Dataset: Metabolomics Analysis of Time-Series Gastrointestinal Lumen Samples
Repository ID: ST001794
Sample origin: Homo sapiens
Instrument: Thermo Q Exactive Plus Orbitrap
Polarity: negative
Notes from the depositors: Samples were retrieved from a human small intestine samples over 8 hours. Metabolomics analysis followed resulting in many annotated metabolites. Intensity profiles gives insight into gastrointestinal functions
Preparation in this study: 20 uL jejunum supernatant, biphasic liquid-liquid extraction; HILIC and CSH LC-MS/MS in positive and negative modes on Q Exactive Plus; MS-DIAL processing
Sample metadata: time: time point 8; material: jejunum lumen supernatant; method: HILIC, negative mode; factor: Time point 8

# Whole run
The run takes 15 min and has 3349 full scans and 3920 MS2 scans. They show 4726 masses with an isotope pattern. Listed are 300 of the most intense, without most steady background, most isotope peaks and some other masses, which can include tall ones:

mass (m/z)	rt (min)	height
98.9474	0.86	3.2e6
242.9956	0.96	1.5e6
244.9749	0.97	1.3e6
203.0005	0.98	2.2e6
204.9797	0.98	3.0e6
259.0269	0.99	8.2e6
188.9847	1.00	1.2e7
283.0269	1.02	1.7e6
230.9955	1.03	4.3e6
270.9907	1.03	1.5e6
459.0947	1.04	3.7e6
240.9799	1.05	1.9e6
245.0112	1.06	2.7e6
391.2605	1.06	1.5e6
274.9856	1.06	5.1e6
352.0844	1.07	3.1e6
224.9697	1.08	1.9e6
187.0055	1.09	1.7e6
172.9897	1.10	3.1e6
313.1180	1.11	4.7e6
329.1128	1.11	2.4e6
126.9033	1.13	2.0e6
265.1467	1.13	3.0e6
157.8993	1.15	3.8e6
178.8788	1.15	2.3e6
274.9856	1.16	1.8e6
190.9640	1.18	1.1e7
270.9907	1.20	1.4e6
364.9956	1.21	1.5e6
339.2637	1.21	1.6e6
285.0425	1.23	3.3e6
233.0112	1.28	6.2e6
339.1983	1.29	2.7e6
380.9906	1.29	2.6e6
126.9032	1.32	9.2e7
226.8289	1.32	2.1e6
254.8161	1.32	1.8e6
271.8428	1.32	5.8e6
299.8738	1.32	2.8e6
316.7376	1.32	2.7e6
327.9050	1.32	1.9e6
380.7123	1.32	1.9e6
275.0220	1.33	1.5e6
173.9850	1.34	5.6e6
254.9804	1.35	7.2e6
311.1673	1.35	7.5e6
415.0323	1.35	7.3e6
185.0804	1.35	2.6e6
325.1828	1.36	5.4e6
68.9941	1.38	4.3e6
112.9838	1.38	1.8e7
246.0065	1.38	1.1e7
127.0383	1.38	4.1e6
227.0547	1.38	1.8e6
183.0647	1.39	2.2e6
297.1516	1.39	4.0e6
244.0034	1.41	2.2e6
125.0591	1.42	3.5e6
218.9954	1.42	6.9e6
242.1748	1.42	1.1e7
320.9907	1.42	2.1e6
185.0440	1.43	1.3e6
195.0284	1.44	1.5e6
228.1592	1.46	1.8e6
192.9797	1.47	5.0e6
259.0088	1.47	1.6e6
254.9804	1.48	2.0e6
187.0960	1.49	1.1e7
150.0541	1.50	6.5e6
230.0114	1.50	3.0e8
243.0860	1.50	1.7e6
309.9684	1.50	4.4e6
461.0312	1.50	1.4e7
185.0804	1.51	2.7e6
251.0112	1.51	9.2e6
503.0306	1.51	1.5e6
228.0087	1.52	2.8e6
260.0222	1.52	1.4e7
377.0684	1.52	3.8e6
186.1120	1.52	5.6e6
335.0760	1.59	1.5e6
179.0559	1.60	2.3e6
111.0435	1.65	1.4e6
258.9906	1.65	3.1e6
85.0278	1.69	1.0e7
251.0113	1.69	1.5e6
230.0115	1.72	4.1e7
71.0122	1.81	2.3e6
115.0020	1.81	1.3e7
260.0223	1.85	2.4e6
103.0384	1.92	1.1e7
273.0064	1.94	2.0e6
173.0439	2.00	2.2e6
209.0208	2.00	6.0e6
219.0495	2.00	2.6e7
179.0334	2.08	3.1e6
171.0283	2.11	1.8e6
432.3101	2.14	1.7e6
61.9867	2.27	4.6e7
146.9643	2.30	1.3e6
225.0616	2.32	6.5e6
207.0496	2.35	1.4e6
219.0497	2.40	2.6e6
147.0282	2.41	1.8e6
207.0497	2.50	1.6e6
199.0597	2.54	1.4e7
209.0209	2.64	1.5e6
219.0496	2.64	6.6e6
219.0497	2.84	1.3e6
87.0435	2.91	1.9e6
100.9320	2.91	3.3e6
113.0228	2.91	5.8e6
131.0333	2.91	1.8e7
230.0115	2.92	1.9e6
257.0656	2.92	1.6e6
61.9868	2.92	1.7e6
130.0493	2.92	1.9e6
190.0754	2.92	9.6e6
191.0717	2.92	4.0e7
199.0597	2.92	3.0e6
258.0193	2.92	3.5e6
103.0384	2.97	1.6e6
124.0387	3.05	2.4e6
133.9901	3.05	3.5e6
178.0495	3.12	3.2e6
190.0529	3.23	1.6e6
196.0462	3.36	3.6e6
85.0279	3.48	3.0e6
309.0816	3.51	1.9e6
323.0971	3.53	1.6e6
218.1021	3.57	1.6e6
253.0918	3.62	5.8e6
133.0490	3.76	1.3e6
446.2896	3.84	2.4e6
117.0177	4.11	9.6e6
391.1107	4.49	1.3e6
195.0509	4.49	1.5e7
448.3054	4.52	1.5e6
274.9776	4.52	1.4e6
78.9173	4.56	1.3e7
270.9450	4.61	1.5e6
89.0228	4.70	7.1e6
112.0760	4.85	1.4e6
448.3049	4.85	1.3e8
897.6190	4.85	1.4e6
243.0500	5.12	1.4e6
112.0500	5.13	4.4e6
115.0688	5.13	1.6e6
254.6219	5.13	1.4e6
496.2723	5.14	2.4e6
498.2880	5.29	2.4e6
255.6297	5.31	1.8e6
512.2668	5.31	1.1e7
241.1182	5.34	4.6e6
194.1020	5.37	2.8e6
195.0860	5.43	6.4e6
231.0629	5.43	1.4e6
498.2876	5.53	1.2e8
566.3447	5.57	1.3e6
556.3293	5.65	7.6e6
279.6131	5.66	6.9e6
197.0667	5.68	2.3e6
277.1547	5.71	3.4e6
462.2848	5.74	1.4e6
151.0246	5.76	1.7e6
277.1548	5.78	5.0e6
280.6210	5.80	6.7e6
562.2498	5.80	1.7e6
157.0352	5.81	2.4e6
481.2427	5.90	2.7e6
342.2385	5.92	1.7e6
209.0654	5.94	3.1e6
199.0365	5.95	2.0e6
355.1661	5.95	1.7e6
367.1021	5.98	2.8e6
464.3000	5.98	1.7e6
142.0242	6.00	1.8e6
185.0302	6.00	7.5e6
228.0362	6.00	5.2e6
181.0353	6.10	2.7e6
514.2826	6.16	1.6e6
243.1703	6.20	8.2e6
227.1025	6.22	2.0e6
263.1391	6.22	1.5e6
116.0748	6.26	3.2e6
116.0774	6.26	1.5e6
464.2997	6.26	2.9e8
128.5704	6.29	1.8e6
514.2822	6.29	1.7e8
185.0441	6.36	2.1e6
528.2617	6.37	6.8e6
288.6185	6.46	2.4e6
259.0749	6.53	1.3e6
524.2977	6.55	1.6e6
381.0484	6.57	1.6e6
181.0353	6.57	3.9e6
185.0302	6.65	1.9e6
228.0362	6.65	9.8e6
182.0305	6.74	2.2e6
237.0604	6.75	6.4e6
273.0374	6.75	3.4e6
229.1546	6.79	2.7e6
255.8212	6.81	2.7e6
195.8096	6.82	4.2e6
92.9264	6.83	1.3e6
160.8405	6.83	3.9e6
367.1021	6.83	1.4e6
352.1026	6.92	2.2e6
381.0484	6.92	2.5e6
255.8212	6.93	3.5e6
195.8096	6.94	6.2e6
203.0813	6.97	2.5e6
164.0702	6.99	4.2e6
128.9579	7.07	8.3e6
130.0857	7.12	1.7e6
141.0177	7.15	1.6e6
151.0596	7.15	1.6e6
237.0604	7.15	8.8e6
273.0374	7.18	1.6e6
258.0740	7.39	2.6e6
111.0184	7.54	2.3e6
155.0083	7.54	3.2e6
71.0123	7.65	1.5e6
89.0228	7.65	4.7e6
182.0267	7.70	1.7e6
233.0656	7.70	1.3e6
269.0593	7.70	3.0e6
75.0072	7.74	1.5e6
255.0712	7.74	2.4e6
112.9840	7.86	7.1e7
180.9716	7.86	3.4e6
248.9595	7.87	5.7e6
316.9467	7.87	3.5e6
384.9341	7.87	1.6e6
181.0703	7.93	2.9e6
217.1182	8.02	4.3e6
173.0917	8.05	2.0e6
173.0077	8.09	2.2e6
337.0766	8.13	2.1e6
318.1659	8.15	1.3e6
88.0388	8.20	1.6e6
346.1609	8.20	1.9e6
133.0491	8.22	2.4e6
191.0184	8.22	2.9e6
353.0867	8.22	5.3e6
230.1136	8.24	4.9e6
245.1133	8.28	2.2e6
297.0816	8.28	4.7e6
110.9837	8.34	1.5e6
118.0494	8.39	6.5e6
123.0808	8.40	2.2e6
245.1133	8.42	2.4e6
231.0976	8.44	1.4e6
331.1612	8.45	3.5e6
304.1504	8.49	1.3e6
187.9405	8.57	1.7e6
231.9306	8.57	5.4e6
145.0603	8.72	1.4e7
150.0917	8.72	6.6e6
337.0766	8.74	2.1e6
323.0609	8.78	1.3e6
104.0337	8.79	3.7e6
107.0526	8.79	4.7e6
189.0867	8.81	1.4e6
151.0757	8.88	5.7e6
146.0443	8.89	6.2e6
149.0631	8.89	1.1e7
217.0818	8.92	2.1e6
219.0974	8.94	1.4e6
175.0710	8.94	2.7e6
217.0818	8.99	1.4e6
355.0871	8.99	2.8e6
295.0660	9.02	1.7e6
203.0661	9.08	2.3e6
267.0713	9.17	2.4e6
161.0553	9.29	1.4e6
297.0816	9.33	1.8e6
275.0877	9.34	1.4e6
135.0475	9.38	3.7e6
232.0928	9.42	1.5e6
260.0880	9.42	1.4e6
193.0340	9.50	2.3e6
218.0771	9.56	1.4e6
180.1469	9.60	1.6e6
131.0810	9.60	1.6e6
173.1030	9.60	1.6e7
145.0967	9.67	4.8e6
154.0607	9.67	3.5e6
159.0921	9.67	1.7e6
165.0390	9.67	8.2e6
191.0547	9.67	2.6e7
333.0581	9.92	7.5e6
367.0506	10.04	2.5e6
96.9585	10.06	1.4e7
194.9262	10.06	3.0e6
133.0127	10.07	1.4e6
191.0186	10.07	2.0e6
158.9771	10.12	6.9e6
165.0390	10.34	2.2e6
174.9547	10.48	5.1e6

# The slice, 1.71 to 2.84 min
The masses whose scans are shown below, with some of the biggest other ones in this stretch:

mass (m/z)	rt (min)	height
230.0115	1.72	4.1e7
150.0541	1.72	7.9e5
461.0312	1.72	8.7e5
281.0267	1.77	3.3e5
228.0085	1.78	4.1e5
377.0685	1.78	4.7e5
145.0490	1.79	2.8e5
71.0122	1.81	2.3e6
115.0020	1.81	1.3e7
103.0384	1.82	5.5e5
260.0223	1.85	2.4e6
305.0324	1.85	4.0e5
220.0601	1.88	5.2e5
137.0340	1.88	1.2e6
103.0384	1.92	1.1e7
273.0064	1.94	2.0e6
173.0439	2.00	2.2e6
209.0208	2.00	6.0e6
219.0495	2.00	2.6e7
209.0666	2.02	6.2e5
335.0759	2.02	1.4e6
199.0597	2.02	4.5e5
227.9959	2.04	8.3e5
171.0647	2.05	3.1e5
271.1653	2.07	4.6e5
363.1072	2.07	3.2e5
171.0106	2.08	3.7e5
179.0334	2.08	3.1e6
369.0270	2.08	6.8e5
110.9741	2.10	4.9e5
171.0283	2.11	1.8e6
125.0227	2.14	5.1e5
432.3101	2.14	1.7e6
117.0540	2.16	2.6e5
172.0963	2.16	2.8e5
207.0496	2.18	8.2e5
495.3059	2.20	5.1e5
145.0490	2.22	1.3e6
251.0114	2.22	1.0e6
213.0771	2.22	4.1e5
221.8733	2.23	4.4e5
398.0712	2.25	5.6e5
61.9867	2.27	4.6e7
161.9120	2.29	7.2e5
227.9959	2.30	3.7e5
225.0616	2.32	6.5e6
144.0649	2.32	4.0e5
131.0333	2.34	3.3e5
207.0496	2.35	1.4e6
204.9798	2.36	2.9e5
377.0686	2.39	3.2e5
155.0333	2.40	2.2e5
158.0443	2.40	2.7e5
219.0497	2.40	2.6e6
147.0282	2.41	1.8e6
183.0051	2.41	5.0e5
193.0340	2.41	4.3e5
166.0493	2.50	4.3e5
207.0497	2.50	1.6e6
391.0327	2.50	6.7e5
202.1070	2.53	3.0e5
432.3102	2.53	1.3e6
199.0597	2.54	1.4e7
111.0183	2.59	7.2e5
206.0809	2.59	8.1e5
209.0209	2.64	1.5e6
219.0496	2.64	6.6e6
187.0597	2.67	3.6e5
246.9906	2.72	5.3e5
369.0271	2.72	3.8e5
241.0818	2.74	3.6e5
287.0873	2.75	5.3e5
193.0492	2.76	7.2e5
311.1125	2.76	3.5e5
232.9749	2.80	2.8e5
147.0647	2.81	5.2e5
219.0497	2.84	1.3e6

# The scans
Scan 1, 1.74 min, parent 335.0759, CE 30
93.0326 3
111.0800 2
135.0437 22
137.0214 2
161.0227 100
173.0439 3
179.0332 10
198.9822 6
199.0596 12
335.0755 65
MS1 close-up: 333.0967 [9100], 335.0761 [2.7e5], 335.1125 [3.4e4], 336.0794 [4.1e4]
Ion C16H15O8-, likely [M-H]- of C16H16O8; structure open. Confidence 0.85. Likely class: Cinnamic acids and derivatives.
Candidates for C16H16O8 [M-H]-, with the chance of each:
  3-Caffeoylquinic acid lactone, O=C(C=Cc1ccc(O)c(O)c1)OC1CC2(O)CC(OC2=O)C1O 0.10
  4-Caffeoyl-1,5-quinide, O=C(C=Cc1ccc(O)c(O)c1)OC1C(O)CC2(O)CC1OC2=O 0.09
  4-o-caffeoylshikimic acid, O=C(C=Cc1ccc(O)c(O)c1)OC1C(O)C=C(C(=O)O)CC1O 0.04
  Dactylifric acid, O=C(C=Cc1ccc(O)c(O)c1)OC1C=C(C(=O)O)CC(O)C1O 0.04
  O=C(C=Cc1ccc(O)c(O)c1)OC1CC2(O)CC(O)C1OC2=O 0.03
  none of these 0.70
Peaks:
  135.0437 C8H7O2-
  161.0227 C9H5O3-
  179.0332 C9H7O4-
  199.0596 C9H11O5-
  335.0755 C16H15O8- (precursor)

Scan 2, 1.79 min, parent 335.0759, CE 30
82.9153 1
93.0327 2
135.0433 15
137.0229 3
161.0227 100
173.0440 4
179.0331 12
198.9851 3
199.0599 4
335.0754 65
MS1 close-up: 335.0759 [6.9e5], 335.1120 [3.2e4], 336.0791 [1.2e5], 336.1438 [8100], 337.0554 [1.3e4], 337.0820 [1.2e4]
Ion C16H15O8-, likely [M-H]- of C16H16O8; structure open. Confidence 0.87. Likely class: Cinnamic acids and derivatives.
Candidates for C16H16O8 [M-H]-, with the chance of each:
  3-Caffeoylquinic acid lactone, O=C(C=Cc1ccc(O)c(O)c1)OC1CC2(O)CC(OC2=O)C1O 0.10
  4-Caffeoyl-1,5-quinide, O=C(C=Cc1ccc(O)c(O)c1)OC1C(O)CC2(O)CC1OC2=O 0.09
  4-o-caffeoylshikimic acid, O=C(C=Cc1ccc(O)c(O)c1)OC1C(O)C=C(C(=O)O)CC1O 0.04
  Dactylifric acid, O=C(C=Cc1ccc(O)c(O)c1)OC1C=C(C(=O)O)CC(O)C1O 0.04
  O=C(C=Cc1ccc(O)c(O)c1)OC1CC2(O)CC(O)C1OC2=O 0.03
  none of these 0.70
Peaks:
  135.0433 C8H7O2-
  161.0227 C9H5O3-
  173.0440 C7H9O5-
  179.0331 C9H7O4-
  199.0599 C9H11O5-
  335.0754 C16H15O8- (precursor)

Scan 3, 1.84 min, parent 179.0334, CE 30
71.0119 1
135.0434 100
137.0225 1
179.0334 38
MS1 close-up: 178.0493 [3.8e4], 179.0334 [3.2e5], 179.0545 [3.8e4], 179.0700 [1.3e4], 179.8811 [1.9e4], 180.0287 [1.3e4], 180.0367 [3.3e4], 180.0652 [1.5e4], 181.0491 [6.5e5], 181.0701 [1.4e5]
Ion C9H7O4-, likely [M-H]- of C9H8O4; structure open. Confidence 0.92.
Candidates for C9H8O4 [M-H]-, with the chance of each:
  Caffeic acid, O=C(O)C=Cc1ccc(O)c(O)c1 0.34
  2,3-Dihydroxycinnamic acid, O=C(O)C=Cc1cccc(O)c1O 0.06
  COC(=O)c1ccc(C(=O)O)cc1 0.06
  none of these 0.54
Peaks:
  135.0434 C8H7O2- loss of CO2
  179.0334 C9H7O4- (precursor)

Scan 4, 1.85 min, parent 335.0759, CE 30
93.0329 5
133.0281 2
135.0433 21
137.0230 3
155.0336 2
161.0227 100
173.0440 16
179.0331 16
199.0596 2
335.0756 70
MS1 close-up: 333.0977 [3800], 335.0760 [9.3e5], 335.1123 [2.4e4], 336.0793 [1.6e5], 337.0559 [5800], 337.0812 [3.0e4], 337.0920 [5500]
Ion C16H15O8-, likely [M-H]- of C16H16O8; structure open. Confidence 0.87. Likely class: Cinnamic acids and derivatives.
Candidates for C16H16O8 [M-H]-, with the chance of each:
  3-Caffeoylquinic acid lactone, O=C(C=Cc1ccc(O)c(O)c1)OC1CC2(O)CC(OC2=O)C1O 0.10
  4-Caffeoyl-1,5-quinide, O=C(C=Cc1ccc(O)c(O)c1)OC1C(O)CC2(O)CC1OC2=O 0.09
  4-o-caffeoylshikimic acid, O=C(C=Cc1ccc(O)c(O)c1)OC1C(O)C=C(C(=O)O)CC1O 0.04
  Dactylifric acid, O=C(C=Cc1ccc(O)c(O)c1)OC1C=C(C(=O)O)CC(O)C1O 0.04
  O=C(C=Cc1ccc(O)c(O)c1)OC1CC2(O)CC(O)C1OC2=O 0.03
  none of these 0.70
Peaks:
  93.0329 C6H5O-
  135.0433 C8H7O2-
  161.0227 C9H5O3-
  173.0440 C7H9O5-
  179.0331 C9H7O4-
  335.0756 C16H15O8- (precursor)

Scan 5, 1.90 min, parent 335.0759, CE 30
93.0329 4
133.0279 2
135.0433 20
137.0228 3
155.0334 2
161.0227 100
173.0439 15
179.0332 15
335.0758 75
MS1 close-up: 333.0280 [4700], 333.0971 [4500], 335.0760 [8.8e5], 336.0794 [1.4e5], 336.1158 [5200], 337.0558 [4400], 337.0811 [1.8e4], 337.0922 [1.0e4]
Ion C16H15O8-, likely [M-H]- of C16H16O8; structure open. Confidence 0.87. Likely class: Cinnamic acids and derivatives.
Candidates for C16H16O8 [M-H]-, with the chance of each:
  3-Caffeoylquinic acid lactone, O=C(C=Cc1ccc(O)c(O)c1)OC1CC2(O)CC(OC2=O)C1O 0.10
  4-Caffeoyl-1,5-quinide, O=C(C=Cc1ccc(O)c(O)c1)OC1C(O)CC2(O)CC1OC2=O 0.09
  4-o-caffeoylshikimic acid, O=C(C=Cc1ccc(O)c(O)c1)OC1C(O)C=C(C(=O)O)CC1O 0.04
  Dactylifric acid, O=C(C=Cc1ccc(O)c(O)c1)OC1C=C(C(=O)O)CC(O)C1O 0.04
  O=C(C=Cc1ccc(O)c(O)c1)OC1CC2(O)CC(O)C1OC2=O 0.03
  none of these 0.70
Peaks:
  135.0433 C8H7O2-
  161.0227 C9H5O3-
  173.0439 C7H9O5-
  179.0332 C9H7O4-
  335.0758 C16H15O8- (precursor)

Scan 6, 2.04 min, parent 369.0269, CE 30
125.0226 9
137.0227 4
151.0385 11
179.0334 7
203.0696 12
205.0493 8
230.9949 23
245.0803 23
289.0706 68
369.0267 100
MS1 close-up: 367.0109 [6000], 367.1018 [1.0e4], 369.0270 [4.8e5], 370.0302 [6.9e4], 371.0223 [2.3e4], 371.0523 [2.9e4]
[M-H]- of C15H14O9S; a weak lead is Catechin 3'-sulfate, O=S(=O)(O)Oc1cc(C2Oc3cc(O)cc(O)c3CC2O)ccc1O or something close to it. Confidence 0.52. Likely class: Flavonoids.
Peaks:
  125.0226 C6H5O3-
  137.0227 C7H5O3-
  151.0385 C8H7O3-
  179.0334 C9H7O4-
  203.0696 C12H11O3-
  205.0493 C11H9O4-
  230.9949 C8H7O6S-
  245.0803 C14H13O4-
  289.0706 C15H13O6- loss of SO3
  369.0267 C15H13O9S- (precursor)

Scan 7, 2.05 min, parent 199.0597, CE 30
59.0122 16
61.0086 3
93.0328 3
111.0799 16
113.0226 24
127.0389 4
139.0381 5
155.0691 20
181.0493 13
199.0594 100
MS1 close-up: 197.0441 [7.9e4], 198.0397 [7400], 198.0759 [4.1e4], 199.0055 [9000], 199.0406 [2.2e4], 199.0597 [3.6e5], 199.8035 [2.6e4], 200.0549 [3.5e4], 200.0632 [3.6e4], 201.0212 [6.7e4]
The ion is C9H11O5-. Confidence 0.91.
Peaks:
  59.0122 C2H3O2-
  93.0328 C6H5O-
  111.0799 C7H11O- loss of C2O4
  113.0226 C5H5O3- loss of C4H6O2
  127.0389 C6H7O3- loss of C3H4O2
  139.0381 C7H7O3- loss of C2H4O2
  155.0691 C8H11O3- loss of CO2
  181.0493 C9H9O4- loss of H2O
  199.0594 C9H11O5- (precursor)

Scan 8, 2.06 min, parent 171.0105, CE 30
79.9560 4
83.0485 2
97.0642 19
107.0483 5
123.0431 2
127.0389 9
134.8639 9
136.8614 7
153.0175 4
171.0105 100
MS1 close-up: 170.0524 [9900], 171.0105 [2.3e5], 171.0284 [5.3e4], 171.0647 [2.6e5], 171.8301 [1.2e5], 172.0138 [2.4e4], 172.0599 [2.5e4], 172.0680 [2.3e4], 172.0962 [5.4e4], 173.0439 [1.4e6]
The ion is C7H7O3S-. This scan alone may not settle the call. The spectrum may be mixed.

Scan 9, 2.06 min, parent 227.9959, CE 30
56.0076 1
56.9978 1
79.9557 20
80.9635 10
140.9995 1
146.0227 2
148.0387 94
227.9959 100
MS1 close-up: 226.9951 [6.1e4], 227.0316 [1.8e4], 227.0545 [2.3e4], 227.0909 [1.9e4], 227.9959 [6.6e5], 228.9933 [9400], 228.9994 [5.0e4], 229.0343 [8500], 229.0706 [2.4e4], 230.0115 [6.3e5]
Ion C8H6NO5S-, likely [M-H]- of C8H7NO5S; structure open. Confidence 1.00.
Candidates for C8H7NO5S [M-H]-, with the chance of each:
  (2-oxo-1,3-dihydroindol-5-yl) hydrogen sulfate, O=C1Cc2cc(OS(=O)(=O)O)ccc2N1 0.24
  (5-hydroxy-1H-indol-6-yl) hydrogen sulfate, O=S(=O)(O)Oc1cc2[nH]ccc2cc1O 0.06
  5,6-dihydroxyindole-1-sulfonic acid, O=S(=O)(O)n1ccc2cc(O)c(O)cc21 0.05
  none of these 0.65
Peaks:
  80.9635 HO3S-
  148.0387 C8H6NO2- loss of SO3
  227.9959 C8H6NO5S- (precursor)

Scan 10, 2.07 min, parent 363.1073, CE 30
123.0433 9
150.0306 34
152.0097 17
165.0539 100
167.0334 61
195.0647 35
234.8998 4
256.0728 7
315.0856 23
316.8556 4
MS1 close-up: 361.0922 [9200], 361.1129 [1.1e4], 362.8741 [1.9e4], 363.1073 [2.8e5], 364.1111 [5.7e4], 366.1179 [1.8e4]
The ion is C18H19O8-. Confidence 1.00. Likely class: Benzene and substituted derivatives.
Peaks:
  123.0433 C7H7O2-
  165.0539 C9H9O3-
  167.0334 C8H7O4-
  195.0647 C10H11O4-
  315.0856 C17H15O6- loss of CH4O2

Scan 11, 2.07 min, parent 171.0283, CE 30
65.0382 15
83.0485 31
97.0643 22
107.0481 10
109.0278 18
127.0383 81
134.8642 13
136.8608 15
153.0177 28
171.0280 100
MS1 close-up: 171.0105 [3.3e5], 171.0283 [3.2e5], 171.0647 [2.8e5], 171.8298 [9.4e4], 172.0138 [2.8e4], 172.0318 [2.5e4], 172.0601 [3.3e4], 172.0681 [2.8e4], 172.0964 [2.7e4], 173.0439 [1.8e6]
Ion C7H7O5-, likely [M-H]- of C7H8O5; structure open. Confidence 0.88. The spectrum may be mixed.
Candidates for C7H8O5 [M-H]-, with the chance of each:
  3,4,5-trihydroxycyclohexa-1,3-diene-1-carboxylic acid, O=C(O)C1=CC(O)=C(O)C(O)C1 0.07
  3,4-dihydroxy-5-oxocyclohex-3-ene-1-carboxylic acid, O=C1CC(C(=O)O)CC(O)=C1O 0.07
  3-dehydroshikimate, O=C(O)C1=CC(=O)C(O)C(O)C1 0.05
  none of these 0.81
Peaks:
  65.0382 C5H5-
  83.0485 C5H7O- loss of C2O4
  109.0278 C6H5O2- loss of CH2O3
  127.0383 C6H7O3- loss of CO2
  153.0177 C7H5O4- loss of H2O
  171.0280 C7H7O5- (precursor)

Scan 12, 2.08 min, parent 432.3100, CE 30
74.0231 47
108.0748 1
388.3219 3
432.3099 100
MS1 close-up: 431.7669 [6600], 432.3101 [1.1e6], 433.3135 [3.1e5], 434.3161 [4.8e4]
[M-H]- of C26H43NO4, probably Glycolithocholic acid, CC(CCC(=O)NCC(=O)O)C1CCC2C3CCC4CC(O)CCC4(C)C3CCC12C. Confidence 0.74. Likely class: Steroids and steroid derivatives.
Candidates for C26H43NO4 [M-H]-, with the chance of each:
  Glycolithocholic acid, CC(CCC(=O)NCC(=O)O)C1CCC2C3CCC4CC(O)CCC4(C)C3CCC12C 0.74
  none of these 0.26
Peaks:
  74.0231 C2H4NO2- glycinate
  432.3099 C26H42NO4- (precursor)

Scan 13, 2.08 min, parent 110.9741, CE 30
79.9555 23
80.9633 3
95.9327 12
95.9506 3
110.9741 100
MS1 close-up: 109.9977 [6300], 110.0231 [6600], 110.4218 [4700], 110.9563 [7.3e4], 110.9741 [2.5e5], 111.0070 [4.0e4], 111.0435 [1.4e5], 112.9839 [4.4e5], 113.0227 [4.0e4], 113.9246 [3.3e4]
[M-H]- of CH4O4S, probably Methyl bisulfate, COS(=O)(=O)O. Confidence 0.78. Likely class: Organic sulfuric acids and derivatives. The spectrum may be mixed.
Candidates for CH4O4S [M-H]-, with the chance of each:
  Methyl bisulfate, COS(=O)(=O)O 0.78
  none of these 0.22
Peaks:
  80.9633 HO3S- loss of CH2O
  110.9741 CH3O4S- (precursor)

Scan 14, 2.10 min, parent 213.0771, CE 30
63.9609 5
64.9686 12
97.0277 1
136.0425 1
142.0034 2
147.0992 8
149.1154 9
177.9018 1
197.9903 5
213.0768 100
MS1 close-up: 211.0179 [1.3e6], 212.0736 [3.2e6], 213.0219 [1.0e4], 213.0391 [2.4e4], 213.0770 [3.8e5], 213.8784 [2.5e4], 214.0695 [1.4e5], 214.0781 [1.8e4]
Low-mass fragments fit 149.1154 C7H17O3-.

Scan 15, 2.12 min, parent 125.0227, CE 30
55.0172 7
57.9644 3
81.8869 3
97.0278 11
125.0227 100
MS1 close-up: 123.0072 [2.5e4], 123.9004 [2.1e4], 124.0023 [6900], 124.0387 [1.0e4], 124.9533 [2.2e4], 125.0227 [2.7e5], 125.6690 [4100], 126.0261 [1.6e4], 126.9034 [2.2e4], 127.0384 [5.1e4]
Elutes with scan 6, whose fragments include this mass, so it may be a piece formed before the scan. Without that clue: Tentative composition C6H5O3-. This ion alone may not settle the call. Confidence 0.71.
Peaks:
  55.0172 C3H3O- loss of C3H2O2
  97.0278 C5H5O2- loss of CO
  125.0227 C6H5O3- (precursor)

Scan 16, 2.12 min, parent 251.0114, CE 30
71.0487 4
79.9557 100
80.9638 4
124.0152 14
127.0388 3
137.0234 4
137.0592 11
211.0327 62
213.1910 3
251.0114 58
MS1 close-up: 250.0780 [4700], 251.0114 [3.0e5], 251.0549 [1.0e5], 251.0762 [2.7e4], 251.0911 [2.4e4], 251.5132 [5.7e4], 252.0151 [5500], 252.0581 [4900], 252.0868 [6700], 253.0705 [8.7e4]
Likely multiply charged ion. This ion alone may not settle the call. Confidence 0.90.

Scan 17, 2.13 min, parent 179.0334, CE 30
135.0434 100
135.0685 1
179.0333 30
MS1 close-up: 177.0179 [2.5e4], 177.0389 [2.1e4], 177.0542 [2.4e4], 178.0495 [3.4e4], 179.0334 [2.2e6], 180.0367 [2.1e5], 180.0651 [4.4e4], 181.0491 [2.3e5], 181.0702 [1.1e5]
Ion C9H7O4-, likely [M-H]- of C9H8O4; structure open. This scan alone may not settle the call. Confidence 0.85.
Candidates for C9H8O4 [M-H]-, with the chance of each:
  Caffeic acid, O=C(O)C=Cc1ccc(O)c(O)c1 0.28
  COC(=O)c1ccc(C(=O)O)cc1 0.05
  2,3-Dihydroxycinnamic acid, O=C(O)C=Cc1cccc(O)c1O 0.05
  none of these 0.62
Peaks:
  135.0434 C8H7O2- loss of CO2
  179.0333 C9H7O4- (precursor)

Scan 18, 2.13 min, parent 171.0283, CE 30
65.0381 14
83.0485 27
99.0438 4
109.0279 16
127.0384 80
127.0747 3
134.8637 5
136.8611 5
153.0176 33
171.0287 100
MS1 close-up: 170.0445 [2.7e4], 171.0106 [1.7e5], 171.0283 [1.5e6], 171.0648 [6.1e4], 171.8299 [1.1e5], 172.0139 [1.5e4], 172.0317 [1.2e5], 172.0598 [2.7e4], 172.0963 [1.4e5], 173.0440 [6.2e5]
The ion is C7H7O5-. Confidence 0.92.
Peaks:
  65.0381 C5H5-
  83.0485 C5H7O- loss of C2O4
  99.0438 C5H7O2- loss of C2O3
  109.0279 C6H5O2- loss of CH2O3
  127.0384 C6H7O3- loss of CO2
  153.0176 C7H5O4- loss of H2O
  171.0287 C7H7O5- (precursor)

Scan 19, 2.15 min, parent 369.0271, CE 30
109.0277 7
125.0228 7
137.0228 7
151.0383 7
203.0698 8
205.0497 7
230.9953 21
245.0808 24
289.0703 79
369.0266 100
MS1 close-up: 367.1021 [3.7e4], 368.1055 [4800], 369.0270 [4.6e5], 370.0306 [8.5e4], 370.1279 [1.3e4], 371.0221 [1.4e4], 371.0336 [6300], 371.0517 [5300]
[M-H]- of C15H14O9S; a weak lead is Catechin 3'-sulfate, O=S(=O)(O)Oc1cc(C2Oc3cc(O)cc(O)c3CC2O)ccc1O or something close to it. Confidence 0.52. Likely class: Flavonoids.
Peaks:
  109.0277 C6H5O2-
  125.0228 C6H5O3-
  137.0228 C7H5O3-
  151.0383 C8H7O3-
  203.0698 C12H11O3-
  205.0497 C11H9O4-
  230.9953 C8H7O6S-
  245.0808 C14H13O4-
  289.0703 C15H13O6- loss of SO3
  369.0266 C15H13O9S- (precursor)

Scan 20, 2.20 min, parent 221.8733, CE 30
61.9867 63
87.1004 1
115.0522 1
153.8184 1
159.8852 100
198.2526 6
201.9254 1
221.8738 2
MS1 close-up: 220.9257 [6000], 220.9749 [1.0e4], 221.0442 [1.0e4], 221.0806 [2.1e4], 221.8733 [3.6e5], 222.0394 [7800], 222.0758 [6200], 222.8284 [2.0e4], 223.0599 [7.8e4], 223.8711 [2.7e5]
Likely inorganic or metal-containing ion. Confidence 0.65.

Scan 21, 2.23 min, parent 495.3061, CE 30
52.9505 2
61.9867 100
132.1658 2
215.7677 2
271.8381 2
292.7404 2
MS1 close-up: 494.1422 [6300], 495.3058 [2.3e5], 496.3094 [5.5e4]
Candidate ion formulas, none certain: C26H43N2O7- 0.17.

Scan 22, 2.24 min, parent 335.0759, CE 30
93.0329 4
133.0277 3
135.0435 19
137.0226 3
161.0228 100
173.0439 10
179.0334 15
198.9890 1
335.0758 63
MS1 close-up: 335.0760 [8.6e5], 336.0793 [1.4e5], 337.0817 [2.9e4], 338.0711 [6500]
Tentative composition C16H15O8-. Confidence 0.87. Likely class: Cinnamic acids and derivatives.
Peaks:
  135.0435 C8H7O2-
  161.0228 C9H5O3-
  173.0439 C7H9O5-
  179.0334 C9H7O4-
  335.0758 C16H15O8- (precursor)

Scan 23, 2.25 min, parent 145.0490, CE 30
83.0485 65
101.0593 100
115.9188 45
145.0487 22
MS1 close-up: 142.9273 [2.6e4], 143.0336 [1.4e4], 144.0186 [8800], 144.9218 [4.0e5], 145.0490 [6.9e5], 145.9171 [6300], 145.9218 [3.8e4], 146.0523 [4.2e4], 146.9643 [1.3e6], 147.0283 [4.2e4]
The ion is C6H9O4-. Confidence 1.00. Likely class: Fatty Acyls.
Peaks:
  83.0485 C5H7O- loss of CH2O3
  101.0593 C5H9O2- loss of CO2
  145.0487 C6H9O4- (precursor)

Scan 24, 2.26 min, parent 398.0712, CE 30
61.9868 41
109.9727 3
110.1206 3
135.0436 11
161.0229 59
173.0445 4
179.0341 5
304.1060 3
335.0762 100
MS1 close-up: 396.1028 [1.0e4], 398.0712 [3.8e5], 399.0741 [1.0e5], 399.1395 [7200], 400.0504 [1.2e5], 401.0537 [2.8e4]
Candidate ion formulas, none certain: C16H16NO11- 0.81. Under C16H16NO11-: fragments: 179.0341 C9H7O4-, 173.0445 C7H9O5-, 161.0229 C9H5O3-, 135.0436 C8H7O2-.

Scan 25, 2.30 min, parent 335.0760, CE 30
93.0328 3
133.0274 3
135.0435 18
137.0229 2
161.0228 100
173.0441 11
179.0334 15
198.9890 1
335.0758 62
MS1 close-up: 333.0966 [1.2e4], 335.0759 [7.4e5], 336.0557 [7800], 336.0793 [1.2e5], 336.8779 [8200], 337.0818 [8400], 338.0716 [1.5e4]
Tentative composition C16H15O8-. Confidence 0.87. Likely class: Cinnamic acids and derivatives.
Peaks:
  135.0435 C8H7O2-
  161.0228 C9H5O3-
  173.0441 C7H9O5-
  179.0334 C9H7O4-
  335.0758 C16H15O8- (precursor)

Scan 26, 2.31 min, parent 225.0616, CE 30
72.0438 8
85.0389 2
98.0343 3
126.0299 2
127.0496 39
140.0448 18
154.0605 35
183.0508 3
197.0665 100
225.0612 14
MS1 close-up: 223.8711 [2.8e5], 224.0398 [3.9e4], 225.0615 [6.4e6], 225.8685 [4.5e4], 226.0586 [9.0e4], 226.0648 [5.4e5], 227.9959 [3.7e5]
The ion is C8H9N4O4-. Confidence 1.00. Likely class: Organonitrogen compounds.
Peaks:
  72.0438 C3H6NO-
  127.0496 C5H7N2O2- loss of C3H2N2O2
  140.0448 C5H6N3O2- loss of C3H3NO2
  154.0605 C6H8N3O2- loss of C2HNO2
  197.0665 C7H9N4O3- loss of CO
  225.0612 C8H9N4O4- (precursor)

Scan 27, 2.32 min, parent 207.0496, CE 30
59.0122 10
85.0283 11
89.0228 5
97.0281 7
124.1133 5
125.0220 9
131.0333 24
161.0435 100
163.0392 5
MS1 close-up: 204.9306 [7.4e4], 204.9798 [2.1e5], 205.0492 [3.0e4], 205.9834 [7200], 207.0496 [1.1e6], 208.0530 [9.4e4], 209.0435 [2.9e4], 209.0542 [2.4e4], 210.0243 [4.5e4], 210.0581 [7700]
The ion is C7H11O7-. Confidence 0.98.
Peaks:
  59.0122 C2H3O2-
  85.0283 C4H5O2-
  89.0228 C3H5O3-
  97.0281 C5H5O2-
  125.0220 C6H5O3-
  131.0333 C5H7O4- loss of C2H4O3
  161.0435 C6H9O5- loss of CH2O2

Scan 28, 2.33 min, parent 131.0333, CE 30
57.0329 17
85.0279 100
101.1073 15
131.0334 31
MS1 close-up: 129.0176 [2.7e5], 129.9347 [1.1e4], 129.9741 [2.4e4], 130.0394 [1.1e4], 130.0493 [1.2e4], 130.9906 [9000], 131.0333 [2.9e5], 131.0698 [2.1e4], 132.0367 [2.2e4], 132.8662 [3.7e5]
The ion is C5H7O4-. Confidence 0.91.
Peaks:
  57.0329 C3H5O- loss of C2H2O3
  85.0279 C4H5O2- loss of CH2O2
  131.0334 C5H7O4- (precursor)

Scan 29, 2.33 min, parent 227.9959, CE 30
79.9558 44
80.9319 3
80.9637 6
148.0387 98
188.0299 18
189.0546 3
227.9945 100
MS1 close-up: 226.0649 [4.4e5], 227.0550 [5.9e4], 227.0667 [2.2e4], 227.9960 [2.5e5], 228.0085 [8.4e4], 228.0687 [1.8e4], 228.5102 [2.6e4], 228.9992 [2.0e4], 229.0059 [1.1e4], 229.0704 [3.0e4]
Ion C8H6NO5S-, likely [M-H]- of C8H7NO5S; structure open. Confidence 0.98.
Candidates for C8H7NO5S [M-H]-, with the chance of each:
  (2-oxo-1,3-dihydroindol-5-yl) hydrogen sulfate, O=C1Cc2cc(OS(=O)(=O)O)ccc2N1 0.24
  (5-hydroxy-1H-indol-6-yl) hydrogen sulfate, O=S(=O)(O)Oc1cc2[nH]ccc2cc1O 0.06
  5,6-dihydroxyindole-1-sulfonic acid, O=S(=O)(O)n1ccc2cc(O)c(O)cc21 0.05
  none of these 0.65
Peaks:
  80.9637 HO3S-
  148.0387 C8H6NO2- loss of SO3
  227.9945 C8H6NO5S- (precursor)

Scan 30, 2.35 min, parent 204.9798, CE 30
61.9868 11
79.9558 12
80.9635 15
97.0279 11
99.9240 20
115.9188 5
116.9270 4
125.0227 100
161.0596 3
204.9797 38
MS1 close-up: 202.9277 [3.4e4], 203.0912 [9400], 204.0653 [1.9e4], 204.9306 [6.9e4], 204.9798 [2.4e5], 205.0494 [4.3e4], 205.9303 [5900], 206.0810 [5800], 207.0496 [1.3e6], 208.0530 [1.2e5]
The ion is C6H5O6S-. Confidence 1.00.
Peaks:
  80.9635 HO3S-
  97.0279 C5H5O2-
  125.0227 C6H5O3- loss of SO3
  204.9797 C6H5O6S- (precursor)

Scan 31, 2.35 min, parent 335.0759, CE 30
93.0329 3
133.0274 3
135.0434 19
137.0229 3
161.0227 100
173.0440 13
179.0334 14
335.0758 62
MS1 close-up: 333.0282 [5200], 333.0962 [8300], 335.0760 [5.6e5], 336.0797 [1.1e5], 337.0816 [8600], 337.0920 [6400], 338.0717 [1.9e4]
Tentative composition C16H15O8-. Confidence 0.87. Likely class: Cinnamic acids and derivatives.
Peaks:
  135.0434 C8H7O2-
  161.0227 C9H5O3-
  173.0440 C7H9O5-
  179.0334 C9H7O4-
  335.0758 C16H15O8- (precursor)

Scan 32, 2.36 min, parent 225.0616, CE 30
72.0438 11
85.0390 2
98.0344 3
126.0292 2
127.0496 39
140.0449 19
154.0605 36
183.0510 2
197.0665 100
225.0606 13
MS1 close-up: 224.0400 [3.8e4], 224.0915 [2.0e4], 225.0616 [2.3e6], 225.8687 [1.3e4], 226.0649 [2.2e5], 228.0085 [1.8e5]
The ion is C8H9N4O4-. Confidence 1.00. Likely class: Organonitrogen compounds.
Peaks:
  72.0438 C3H6NO-
  127.0496 C5H7N2O2- loss of C3H2N2O2
  140.0449 C5H6N3O2- loss of C3H3NO2
  154.0605 C6H8N3O2- loss of C2HNO2
  197.0665 C7H9N4O3- loss of CO
  225.0606 C8H9N4O4- (precursor)

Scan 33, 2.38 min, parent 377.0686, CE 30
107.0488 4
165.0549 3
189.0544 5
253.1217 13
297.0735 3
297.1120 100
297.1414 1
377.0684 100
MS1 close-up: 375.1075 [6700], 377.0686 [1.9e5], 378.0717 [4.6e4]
Ion C18H17O7S-, likely [M-H]- of C18H18O7S; structure open. Confidence 0.99.
Candidates for C18H18O7S [M-H]-, with the chance of each:
  Enterolactone 3''-sulfate, O=C1OCC(Cc2cccc(OS(=O)(=O)O)c2)C1Cc1cccc(O)c1 0.22
  Enterolactone 3'-sulfate, O=C1OCC(Cc2cccc(O)c2)C1Cc1cccc(OS(=O)(=O)O)c1 0.22
  none of these 0.56
Peaks:
  189.0544 C11H9O3-
  253.1217 C17H17O2-
  297.1120 C18H17O4- loss of SO3
  377.0684 C18H17O7S- (precursor)

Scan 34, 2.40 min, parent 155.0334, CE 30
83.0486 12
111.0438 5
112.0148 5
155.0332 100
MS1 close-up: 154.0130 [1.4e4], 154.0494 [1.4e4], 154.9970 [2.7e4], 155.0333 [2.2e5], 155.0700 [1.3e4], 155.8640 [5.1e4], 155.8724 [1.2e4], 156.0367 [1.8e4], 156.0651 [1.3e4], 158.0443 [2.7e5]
Tentative composition C7H7O4-. Confidence 0.90.
Peaks:
  83.0486 C5H7O- loss of C2O3
  111.0438 C6H7O2- loss of CO2
  155.0332 C7H7O4- (precursor)

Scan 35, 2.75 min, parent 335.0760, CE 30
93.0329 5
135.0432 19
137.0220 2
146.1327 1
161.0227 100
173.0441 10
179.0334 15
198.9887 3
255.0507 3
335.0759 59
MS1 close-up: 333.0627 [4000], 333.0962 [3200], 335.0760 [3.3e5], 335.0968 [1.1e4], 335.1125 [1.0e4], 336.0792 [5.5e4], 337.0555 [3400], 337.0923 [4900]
Tentative composition C16H15O8-. Confidence 0.87. Likely class: Cinnamic acids and derivatives.
Peaks:
  93.0329 C6H5O-
  135.0432 C8H7O2-
  161.0227 C9H5O3-
  173.0441 C7H9O5-
  179.0334 C9H7O4-
  335.0759 C16H15O8- (precursor)

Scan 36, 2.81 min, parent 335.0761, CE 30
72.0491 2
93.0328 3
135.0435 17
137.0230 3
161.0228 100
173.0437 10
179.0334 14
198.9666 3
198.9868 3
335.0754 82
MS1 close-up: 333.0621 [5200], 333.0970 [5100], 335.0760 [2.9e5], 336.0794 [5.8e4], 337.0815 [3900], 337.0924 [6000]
Tentative composition C16H15O8-. Confidence 0.87. Likely class: Cinnamic acids and derivatives.
Peaks:
  135.0435 C8H7O2-
  161.0228 C9H5O3-
  173.0437 C7H9O5-
  179.0334 C9H7O4-
  335.0754 C16H15O8- (precursor)

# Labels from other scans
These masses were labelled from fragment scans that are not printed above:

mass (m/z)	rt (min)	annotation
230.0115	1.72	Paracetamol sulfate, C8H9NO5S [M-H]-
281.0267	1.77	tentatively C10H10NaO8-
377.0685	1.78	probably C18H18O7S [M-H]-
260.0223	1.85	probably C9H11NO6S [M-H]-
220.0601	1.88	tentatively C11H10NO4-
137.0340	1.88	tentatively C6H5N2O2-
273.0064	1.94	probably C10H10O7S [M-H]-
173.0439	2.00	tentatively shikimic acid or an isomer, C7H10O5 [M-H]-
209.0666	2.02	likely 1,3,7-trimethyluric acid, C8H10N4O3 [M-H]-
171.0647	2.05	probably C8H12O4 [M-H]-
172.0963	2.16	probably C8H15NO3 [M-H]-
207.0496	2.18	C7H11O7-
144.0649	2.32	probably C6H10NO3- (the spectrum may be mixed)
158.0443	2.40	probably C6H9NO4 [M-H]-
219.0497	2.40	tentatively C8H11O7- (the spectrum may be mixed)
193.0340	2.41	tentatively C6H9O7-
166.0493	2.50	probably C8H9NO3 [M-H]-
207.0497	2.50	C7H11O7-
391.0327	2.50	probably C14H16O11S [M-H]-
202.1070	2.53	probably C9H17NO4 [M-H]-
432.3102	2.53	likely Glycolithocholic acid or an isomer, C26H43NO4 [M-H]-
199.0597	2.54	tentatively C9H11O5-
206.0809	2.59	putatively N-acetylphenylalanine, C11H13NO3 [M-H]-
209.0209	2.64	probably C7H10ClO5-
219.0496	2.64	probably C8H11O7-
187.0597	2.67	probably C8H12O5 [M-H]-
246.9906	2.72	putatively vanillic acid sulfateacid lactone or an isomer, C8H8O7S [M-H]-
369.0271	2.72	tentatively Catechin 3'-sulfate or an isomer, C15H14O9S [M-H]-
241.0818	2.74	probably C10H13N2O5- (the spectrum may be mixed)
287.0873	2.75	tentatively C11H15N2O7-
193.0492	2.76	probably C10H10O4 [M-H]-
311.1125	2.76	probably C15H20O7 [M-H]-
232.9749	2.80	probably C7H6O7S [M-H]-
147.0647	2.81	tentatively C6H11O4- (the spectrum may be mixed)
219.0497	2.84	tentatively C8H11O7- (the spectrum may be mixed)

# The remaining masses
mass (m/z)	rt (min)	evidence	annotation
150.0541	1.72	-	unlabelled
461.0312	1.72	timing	probably [2M-H]- of the molecule that gives 230.0115 (Paracetamol sulfate)
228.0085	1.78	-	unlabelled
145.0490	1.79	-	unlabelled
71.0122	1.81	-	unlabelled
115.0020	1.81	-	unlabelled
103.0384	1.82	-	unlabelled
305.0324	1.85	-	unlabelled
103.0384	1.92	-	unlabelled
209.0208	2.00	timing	probably [M+Cl]- of the molecule that gives 173.0439 (tentatively shikimic acid or an isomer)
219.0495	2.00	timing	probably [M+HCOO]- of the molecule that gives 173.0439 (tentatively shikimic acid or an isomer)
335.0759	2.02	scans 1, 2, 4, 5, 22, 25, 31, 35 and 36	probably C16H16O8 [M-H]-
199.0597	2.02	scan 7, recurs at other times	C9H11O5- (perhaps background, or a peak's tail)
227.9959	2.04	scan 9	probably C8H7NO5S [M-H]-
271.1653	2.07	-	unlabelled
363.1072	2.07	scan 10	C18H19O8-
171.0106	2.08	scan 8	probably C7H7O3S- (the spectrum may be mixed)
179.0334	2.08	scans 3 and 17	probably C9H8O4 [M-H]-
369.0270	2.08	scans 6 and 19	tentatively Catechin 3'-sulfate or an isomer, C15H14O9S [M-H]-
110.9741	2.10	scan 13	likely Methyl bisulfate, CH4O4S [M-H]- (the spectrum may be mixed)
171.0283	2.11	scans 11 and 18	probably C7H8O5 [M-H]- (the spectrum may be mixed)
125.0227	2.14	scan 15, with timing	C6H5O3-, probably an in-source fragment of the molecule that gives 369.0270 (tentatively Catechin 3'-sulfate or an isomer)
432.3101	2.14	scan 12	likely Glycolithocholic acid, C26H43NO4 [M-H]-
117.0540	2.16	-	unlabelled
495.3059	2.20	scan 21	unlabelled
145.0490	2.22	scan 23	C6H9O4-
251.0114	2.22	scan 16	probably a multiply charged ion
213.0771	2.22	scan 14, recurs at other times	unlabelled (perhaps background, or a peak's tail)
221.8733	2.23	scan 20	probably an inorganic or metal-containing ion
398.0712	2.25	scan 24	unlabelled
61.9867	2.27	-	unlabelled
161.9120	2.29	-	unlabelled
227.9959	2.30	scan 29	probably C8H7NO5S [M-H]-
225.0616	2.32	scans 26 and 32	C8H9N4O4-
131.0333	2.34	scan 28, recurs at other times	C5H7O4- (perhaps background, or a peak's tail)
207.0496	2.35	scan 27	C7H11O7-
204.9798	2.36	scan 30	C6H5O6S-
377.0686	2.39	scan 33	probably C18H18O7S [M-H]-
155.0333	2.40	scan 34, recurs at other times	tentatively C7H7O4- (perhaps background, or a peak's tail)
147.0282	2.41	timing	probably [M-H]- of the molecule that gives 193.0340 (tentatively C5H8O5)
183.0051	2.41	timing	probably [M+Cl]- of the molecule that gives 193.0340 (tentatively C5H8O5)
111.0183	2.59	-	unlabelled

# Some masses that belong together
- At 1.72 min, 2 masses probably come from one molecule, Paracetamol sulfate (C8H9NO5S): 230.0115 [M-H]- and 461.0312 [2M-H]-.
- At 2.00 min, 3 masses probably come from one molecule, tentatively shikimic acid or an isomer (C7H10O5): 173.0439 [M-H]-, 219.0495 [M+HCOO]- and 209.0208 [M+Cl]-.
- At 2.08 min, 2 masses probably come from one molecule, tentatively Catechin 3'-sulfate or an isomer (C15H14O9S): 369.0270 [M-H]- and 125.0227 fragment.
- At 2.41 min, 3 masses probably come from one molecule, C5H8O5: 193.0340 [M+HCOO]-, 147.0282 [M-H]- and 183.0051 [M+Cl]-.